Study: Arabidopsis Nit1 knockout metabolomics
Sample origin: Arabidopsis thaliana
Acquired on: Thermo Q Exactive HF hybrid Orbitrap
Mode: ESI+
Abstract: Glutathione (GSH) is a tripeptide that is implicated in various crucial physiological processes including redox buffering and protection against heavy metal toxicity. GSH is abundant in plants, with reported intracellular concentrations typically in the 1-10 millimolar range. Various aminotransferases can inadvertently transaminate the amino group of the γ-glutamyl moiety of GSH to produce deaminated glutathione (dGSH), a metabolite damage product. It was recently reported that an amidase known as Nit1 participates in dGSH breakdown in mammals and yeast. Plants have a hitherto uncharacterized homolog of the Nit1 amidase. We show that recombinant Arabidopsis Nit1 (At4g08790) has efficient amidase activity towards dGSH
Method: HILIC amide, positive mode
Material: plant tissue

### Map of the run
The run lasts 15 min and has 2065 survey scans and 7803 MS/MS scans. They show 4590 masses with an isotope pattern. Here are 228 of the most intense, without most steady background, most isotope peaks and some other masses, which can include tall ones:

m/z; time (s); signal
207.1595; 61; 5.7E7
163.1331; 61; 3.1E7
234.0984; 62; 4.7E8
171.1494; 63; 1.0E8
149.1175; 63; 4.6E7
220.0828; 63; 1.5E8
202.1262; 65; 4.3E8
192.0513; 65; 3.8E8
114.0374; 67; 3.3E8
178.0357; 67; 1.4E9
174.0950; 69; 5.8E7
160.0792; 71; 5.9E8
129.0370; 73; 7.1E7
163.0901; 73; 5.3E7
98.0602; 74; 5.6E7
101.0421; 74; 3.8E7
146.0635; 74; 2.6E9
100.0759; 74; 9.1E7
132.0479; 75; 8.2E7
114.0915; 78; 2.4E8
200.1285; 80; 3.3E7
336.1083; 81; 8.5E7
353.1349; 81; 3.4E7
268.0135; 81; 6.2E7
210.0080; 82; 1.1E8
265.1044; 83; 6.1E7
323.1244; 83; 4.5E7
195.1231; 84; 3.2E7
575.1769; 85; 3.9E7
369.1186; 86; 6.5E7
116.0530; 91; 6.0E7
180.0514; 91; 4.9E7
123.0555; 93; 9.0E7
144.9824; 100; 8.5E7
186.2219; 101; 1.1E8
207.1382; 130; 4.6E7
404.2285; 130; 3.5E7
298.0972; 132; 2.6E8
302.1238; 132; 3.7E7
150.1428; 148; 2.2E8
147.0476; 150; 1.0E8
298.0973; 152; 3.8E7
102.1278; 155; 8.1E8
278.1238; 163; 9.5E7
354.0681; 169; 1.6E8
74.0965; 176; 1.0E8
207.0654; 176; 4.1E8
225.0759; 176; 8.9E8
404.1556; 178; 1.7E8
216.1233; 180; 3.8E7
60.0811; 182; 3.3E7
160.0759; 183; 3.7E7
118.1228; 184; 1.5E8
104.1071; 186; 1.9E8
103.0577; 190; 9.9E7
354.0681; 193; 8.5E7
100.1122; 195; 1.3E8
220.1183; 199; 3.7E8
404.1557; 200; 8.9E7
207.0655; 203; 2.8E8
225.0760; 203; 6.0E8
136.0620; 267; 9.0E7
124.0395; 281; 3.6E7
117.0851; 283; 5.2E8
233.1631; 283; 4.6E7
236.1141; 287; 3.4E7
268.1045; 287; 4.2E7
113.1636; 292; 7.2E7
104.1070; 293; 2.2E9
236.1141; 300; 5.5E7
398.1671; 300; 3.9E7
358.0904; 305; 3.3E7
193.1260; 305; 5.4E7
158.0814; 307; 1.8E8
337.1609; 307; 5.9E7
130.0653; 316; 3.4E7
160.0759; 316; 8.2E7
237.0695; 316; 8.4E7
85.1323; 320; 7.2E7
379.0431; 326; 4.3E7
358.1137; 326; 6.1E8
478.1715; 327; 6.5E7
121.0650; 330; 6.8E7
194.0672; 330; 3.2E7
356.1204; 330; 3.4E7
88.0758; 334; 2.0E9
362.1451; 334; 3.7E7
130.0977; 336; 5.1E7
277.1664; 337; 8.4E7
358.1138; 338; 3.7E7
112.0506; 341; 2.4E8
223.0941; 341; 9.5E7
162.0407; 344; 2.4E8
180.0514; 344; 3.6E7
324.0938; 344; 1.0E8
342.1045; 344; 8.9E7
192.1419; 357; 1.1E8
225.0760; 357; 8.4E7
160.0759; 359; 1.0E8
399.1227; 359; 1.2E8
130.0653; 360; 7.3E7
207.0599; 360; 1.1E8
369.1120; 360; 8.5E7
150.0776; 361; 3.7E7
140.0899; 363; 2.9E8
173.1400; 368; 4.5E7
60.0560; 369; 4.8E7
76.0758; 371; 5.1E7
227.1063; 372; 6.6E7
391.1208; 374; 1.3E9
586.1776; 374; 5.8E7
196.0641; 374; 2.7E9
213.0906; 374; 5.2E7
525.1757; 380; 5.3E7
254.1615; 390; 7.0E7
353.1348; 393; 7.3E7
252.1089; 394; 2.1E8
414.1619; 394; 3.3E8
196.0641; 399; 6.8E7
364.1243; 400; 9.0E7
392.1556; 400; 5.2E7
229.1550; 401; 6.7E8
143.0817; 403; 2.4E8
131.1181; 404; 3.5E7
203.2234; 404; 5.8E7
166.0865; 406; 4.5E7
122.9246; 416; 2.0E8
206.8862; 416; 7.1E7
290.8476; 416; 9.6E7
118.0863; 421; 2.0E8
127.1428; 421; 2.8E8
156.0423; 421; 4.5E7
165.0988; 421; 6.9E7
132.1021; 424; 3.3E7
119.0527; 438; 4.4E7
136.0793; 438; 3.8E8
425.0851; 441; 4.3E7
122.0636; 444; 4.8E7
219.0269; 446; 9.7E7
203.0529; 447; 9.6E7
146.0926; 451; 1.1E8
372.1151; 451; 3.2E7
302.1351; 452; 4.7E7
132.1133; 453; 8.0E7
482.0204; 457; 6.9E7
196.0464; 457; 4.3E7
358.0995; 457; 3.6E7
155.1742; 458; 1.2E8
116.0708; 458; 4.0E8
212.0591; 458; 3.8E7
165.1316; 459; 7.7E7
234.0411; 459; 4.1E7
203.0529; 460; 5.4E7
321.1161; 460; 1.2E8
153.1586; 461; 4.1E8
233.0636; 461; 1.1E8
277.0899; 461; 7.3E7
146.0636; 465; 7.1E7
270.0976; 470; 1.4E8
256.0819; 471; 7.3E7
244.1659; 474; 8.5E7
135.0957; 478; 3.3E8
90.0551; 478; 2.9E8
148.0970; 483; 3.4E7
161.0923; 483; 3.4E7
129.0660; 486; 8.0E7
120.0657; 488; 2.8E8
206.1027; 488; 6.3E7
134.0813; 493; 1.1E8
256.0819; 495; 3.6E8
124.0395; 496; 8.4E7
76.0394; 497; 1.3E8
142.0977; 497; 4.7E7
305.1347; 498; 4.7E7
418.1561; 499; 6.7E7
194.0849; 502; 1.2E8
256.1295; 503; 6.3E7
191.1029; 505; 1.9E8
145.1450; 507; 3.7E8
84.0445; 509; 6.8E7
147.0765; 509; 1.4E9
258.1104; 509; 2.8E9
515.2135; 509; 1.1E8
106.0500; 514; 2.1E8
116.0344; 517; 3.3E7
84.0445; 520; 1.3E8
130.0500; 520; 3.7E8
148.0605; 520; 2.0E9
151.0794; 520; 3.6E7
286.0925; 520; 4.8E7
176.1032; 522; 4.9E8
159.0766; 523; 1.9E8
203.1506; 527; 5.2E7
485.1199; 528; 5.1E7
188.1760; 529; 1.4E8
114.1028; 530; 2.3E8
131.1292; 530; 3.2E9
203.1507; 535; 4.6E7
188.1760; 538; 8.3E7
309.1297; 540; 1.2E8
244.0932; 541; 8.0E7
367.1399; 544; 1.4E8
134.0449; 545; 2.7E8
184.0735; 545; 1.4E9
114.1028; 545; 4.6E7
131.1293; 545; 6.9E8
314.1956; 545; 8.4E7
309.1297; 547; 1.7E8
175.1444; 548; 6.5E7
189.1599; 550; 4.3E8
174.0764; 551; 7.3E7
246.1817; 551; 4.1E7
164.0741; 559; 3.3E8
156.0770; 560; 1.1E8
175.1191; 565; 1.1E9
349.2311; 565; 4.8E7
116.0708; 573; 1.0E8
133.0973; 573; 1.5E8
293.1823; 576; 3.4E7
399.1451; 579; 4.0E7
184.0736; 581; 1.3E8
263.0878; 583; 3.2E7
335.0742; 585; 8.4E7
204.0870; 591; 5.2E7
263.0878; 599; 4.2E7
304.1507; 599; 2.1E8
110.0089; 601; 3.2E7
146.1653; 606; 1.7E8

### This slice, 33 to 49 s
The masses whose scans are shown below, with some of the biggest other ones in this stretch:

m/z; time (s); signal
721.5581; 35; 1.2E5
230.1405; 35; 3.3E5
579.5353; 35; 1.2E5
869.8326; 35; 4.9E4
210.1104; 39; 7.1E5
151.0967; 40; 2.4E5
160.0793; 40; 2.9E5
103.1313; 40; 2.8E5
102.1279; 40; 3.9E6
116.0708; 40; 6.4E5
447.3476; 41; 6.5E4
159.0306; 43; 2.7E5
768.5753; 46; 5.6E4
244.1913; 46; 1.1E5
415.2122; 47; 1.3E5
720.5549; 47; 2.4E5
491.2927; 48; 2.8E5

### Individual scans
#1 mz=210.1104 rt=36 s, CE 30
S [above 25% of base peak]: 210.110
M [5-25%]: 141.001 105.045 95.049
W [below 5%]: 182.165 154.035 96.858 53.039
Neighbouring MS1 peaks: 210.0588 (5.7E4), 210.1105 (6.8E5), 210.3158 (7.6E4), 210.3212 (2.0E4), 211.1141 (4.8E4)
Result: Ion formula C9H17NNaO3+; adduct and structure open. This ion alone may not settle the call.

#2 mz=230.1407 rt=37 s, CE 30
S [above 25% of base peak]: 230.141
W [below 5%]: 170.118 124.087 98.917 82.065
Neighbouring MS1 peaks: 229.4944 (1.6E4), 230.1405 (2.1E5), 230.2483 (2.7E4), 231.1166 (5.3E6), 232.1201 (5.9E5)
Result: Ion formula C12H16N5+; adduct and structure open. This scan alone may not settle the call.
Assigned peaks:
  82.065 C5H8N+
  124.087 C6H10N3+
  230.141 C12H16N5+ precursor

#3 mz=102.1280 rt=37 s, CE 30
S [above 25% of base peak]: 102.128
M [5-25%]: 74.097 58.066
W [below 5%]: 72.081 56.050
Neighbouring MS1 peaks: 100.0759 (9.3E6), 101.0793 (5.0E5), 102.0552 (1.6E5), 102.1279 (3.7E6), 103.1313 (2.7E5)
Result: Ion C6H16N+, likely [M+H]+ of C6H15N; structure open. Likely class: Organonitrogen compounds.
Candidates for C6H15N [M+H]+, with the chance of each:
  Triethylamine, CCN(CC)CC (0.45)
  other (0.55)
Assigned peaks:
  58.066 C3H8N+ (loss of C3H8)
  72.081 C4H10N+ (loss of C2H6)
  74.097 C4H12N+ (loss of C2H4)
  102.128 C6H16N+ precursor

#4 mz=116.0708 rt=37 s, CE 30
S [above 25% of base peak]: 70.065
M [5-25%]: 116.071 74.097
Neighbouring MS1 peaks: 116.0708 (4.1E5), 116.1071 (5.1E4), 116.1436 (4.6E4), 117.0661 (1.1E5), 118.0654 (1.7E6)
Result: Likely Proline, O=C(O)C1CCCN1 or a close isomer (C5H9NO2, [M+H]+). Likely class: Carboxylic acids and derivatives.
Candidates for C5H9NO2 [M+H]+, with the chance of each:
  Proline, O=C(O)C1CCCN1 (0.43)
  2-(prop-1-enylamino)acetic acid, CC=CNCC(=O)O (0.03)
  other (0.54)
Assigned peaks:
  70.065 C4H8N+ (loss of CH2O2)
  116.071 C5H10NO2+ precursor

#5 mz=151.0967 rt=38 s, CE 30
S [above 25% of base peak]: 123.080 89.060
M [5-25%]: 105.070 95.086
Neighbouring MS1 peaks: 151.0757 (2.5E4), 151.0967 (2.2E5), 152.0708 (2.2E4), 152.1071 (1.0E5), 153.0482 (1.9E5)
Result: [M+H]+ of C6H14O4; best candidate, uncertain: Triethylene glycol, OCCOCCOCCO. Likely class: Organooxygen compounds.
Candidates for C6H14O4 [M+H]+, with the chance of each:
  Triethylene glycol, OCCOCCOCCO (0.67)
  other (0.33)
Assigned peaks:
  89.060 C4H9O2+ (loss of C2H6O2)

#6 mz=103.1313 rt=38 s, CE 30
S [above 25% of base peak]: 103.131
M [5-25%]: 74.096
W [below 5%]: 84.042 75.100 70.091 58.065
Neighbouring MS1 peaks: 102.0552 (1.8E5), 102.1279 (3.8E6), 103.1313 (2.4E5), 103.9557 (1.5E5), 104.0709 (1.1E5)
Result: Ion formula C6H16N+; adduct and structure open. The selected precursor is its M+1 isotope peak.

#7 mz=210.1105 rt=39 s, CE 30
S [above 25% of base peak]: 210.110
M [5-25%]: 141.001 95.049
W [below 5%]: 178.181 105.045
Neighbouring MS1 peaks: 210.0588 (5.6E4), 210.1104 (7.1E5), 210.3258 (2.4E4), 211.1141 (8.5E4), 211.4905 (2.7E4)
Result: Tentative composition C9H17NNaO3+. This ion alone may not settle the call.

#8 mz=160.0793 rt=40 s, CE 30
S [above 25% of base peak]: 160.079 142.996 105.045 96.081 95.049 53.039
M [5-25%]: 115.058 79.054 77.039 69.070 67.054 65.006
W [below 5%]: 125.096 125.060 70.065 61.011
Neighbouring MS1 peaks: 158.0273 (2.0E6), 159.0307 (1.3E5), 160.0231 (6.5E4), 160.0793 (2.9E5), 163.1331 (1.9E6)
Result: [M+H]+ of C7H13NOS; a weak lead is 6-methylsulfinylhexanenitrile, C[S+]([O-])CCCCCC#N or something close to it.
Candidates for C7H13NOS [M+H]+, with the chance of each:
  6-methylsulfinylhexanenitrile, C[S+]([O-])CCCCCC#N (0.37)
  6-(methylthio)hexanenitrile oxide, CSCCCCCC#[N+][O-] (0.07)
  other (0.56)
Assigned peaks:
  53.039 C4H5+
  61.011 C2H5S+ (loss of C5H9NO)
  65.006 CH5OS+ (loss of C6H9N)
  67.054 C5H7+ (loss of C2H7NOS)
  69.070 C5H9+ (loss of C2H5NOS)
  77.039 C6H5+
  79.054 C6H7+
  95.049 C6H7O+
  96.081 C6H10N+ (loss of CH4OS)
  115.058 C6H11S+ (loss of CH3NO)
  160.079 C7H14NOS+ precursor

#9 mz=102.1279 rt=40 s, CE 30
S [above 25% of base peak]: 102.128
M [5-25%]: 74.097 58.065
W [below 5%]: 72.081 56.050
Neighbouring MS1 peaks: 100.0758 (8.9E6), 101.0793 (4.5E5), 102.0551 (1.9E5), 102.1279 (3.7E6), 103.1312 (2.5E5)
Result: Ion C6H16N+, likely [M+H]+ of C6H15N; structure open. Likely class: Organonitrogen compounds.
Candidates for C6H15N [M+H]+, with the chance of each:
  Triethylamine, CCN(CC)CC (0.45)
  other (0.55)
Assigned peaks:
  58.065 C3H8N+ (loss of C3H8)
  72.081 C4H10N+ (loss of C2H6)
  74.097 C4H12N+ (loss of C2H4)
  102.128 C6H16N+ precursor

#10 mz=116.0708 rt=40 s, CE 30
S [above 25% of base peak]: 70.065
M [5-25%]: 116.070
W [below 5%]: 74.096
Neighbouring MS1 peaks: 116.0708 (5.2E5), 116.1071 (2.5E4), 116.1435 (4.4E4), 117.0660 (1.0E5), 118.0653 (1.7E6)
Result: Likely Proline, O=C(O)C1CCCN1 or a close isomer (C5H9NO2, [M+H]+).
Candidates for C5H9NO2 [M+H]+, with the chance of each:
  Proline, O=C(O)C1CCCN1 (0.43)
  2-(prop-1-enylamino)acetic acid, CC=CNCC(=O)O (0.03)
  other (0.54)
Assigned peaks:
  70.065 C4H8N+ (loss of CH2O2)
  116.070 C5H10NO2+ precursor

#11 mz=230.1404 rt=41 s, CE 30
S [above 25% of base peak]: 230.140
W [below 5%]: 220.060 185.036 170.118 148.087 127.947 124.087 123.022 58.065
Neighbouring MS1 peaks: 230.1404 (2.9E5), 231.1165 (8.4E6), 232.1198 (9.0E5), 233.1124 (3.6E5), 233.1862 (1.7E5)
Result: Tentative composition C12H16N5+. This scan alone may not settle the call.

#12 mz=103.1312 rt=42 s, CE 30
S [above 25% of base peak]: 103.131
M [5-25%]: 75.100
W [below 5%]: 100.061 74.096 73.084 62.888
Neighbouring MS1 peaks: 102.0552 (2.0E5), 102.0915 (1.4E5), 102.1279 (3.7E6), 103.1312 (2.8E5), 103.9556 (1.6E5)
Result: Ion formula C6H16N+; adduct and structure open. The selected precursor is its M+1 isotope peak.

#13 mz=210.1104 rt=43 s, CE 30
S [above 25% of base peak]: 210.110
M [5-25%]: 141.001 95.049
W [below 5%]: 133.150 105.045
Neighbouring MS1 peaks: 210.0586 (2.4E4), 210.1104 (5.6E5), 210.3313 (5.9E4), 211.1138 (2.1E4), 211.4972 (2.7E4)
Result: Ion formula C9H17NNaO3+; adduct and structure open. This ion alone may not settle the call.

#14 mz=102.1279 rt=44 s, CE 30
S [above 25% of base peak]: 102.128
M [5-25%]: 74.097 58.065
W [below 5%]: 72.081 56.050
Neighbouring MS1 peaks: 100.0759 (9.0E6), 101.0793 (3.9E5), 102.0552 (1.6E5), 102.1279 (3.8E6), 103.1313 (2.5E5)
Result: Ion C6H16N+, likely [M+H]+ of C6H15N; structure open. Likely class: Organonitrogen compounds.
Candidates for C6H15N [M+H]+, with the chance of each:
  Triethylamine, CCN(CC)CC (0.45)
  other (0.55)
Assigned peaks:
  58.065 C3H8N+ (loss of C3H8)
  72.081 C4H10N+ (loss of C2H6)
  74.097 C4H12N+ (loss of C2H4)
  102.128 C6H16N+ precursor

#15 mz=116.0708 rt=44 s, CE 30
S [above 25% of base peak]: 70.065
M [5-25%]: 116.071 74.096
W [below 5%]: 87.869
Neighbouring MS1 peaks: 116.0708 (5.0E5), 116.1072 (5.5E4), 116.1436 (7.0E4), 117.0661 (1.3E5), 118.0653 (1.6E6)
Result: Ion C5H10NO2+, likely [M+H]+ of C5H9NO2; structure open. Likely class: Carboxylic acids and derivatives.
Candidates for C5H9NO2 [M+H]+, with the chance of each:
  Proline, O=C(O)C1CCCN1 (0.36)
  2-amino-3-methylbut-3-enoic acid, C=C(C)C(N)C(=O)O (0.03)
  other (0.61)
Assigned peaks:
  70.065 C4H8N+ (loss of CH2O2)
  116.071 C5H10NO2+ precursor

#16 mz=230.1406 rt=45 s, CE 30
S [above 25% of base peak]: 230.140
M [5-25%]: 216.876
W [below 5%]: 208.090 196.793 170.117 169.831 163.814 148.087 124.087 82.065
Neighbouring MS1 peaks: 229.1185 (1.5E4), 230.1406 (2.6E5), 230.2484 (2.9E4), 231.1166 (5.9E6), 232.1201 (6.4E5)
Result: Ion formula C12H16N5+; adduct and structure open. This scan alone may not settle the call.

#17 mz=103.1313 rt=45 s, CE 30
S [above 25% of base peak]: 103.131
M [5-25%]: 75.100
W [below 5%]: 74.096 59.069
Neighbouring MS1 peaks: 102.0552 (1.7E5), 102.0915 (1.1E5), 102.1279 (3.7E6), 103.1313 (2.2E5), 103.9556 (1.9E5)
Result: Ion formula C6H16N+; adduct and structure open. The selected precursor is its M+1 isotope peak.

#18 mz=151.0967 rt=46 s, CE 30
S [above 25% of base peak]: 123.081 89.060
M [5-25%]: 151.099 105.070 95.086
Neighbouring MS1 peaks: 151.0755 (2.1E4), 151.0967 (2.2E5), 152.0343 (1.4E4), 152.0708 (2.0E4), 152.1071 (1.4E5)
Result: [M+H]+ of C6H14O4; best candidate, uncertain: Triethylene glycol, OCCOCCOCCO.
Candidates for C6H14O4 [M+H]+, with the chance of each:
  Triethylene glycol, OCCOCCOCCO (0.67)
  other (0.33)
Assigned peaks:
  89.060 C4H9O2+ (loss of C2H6O2)

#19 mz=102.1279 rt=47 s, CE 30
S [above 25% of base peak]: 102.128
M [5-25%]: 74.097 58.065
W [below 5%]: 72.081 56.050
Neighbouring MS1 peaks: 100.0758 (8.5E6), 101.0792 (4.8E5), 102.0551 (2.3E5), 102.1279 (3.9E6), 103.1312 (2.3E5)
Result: Ion C6H16N+, likely [M+H]+ of C6H15N; structure open. Likely class: Organonitrogen compounds.
Candidates for C6H15N [M+H]+, with the chance of each:
  Triethylamine, CCN(CC)CC (0.45)
  other (0.55)
Assigned peaks:
  58.065 C3H8N+ (loss of C3H8)
  72.081 C4H10N+ (loss of C2H6)
  74.097 C4H12N+ (loss of C2H4)
  102.128 C6H16N+ precursor

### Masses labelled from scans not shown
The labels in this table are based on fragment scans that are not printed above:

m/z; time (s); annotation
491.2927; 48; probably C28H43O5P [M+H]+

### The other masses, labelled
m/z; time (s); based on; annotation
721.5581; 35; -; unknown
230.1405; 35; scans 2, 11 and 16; probably C12H16N5+
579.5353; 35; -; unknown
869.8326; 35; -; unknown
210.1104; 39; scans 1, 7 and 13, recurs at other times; probably C9H17NNaO3+ (perhaps background, or a peak's tail)
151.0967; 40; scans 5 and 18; tentatively Triethylene glycol, C6H14O4 [M+H]+, usually a lab contaminant
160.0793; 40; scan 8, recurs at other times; tentatively 6-methylsulfinylhexanenitrile or an isomer, C7H13NOS [M+H]+ (perhaps background, or a peak's tail)
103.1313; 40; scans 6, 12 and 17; perhaps an isotope peak of C6H16N+
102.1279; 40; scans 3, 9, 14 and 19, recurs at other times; probably C6H15N [M+H]+ (perhaps background, or a peak's tail)
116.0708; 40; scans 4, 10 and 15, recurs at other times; likely Proline or an isomer, C5H9NO2 [M+H]+ (perhaps background, or a peak's tail)
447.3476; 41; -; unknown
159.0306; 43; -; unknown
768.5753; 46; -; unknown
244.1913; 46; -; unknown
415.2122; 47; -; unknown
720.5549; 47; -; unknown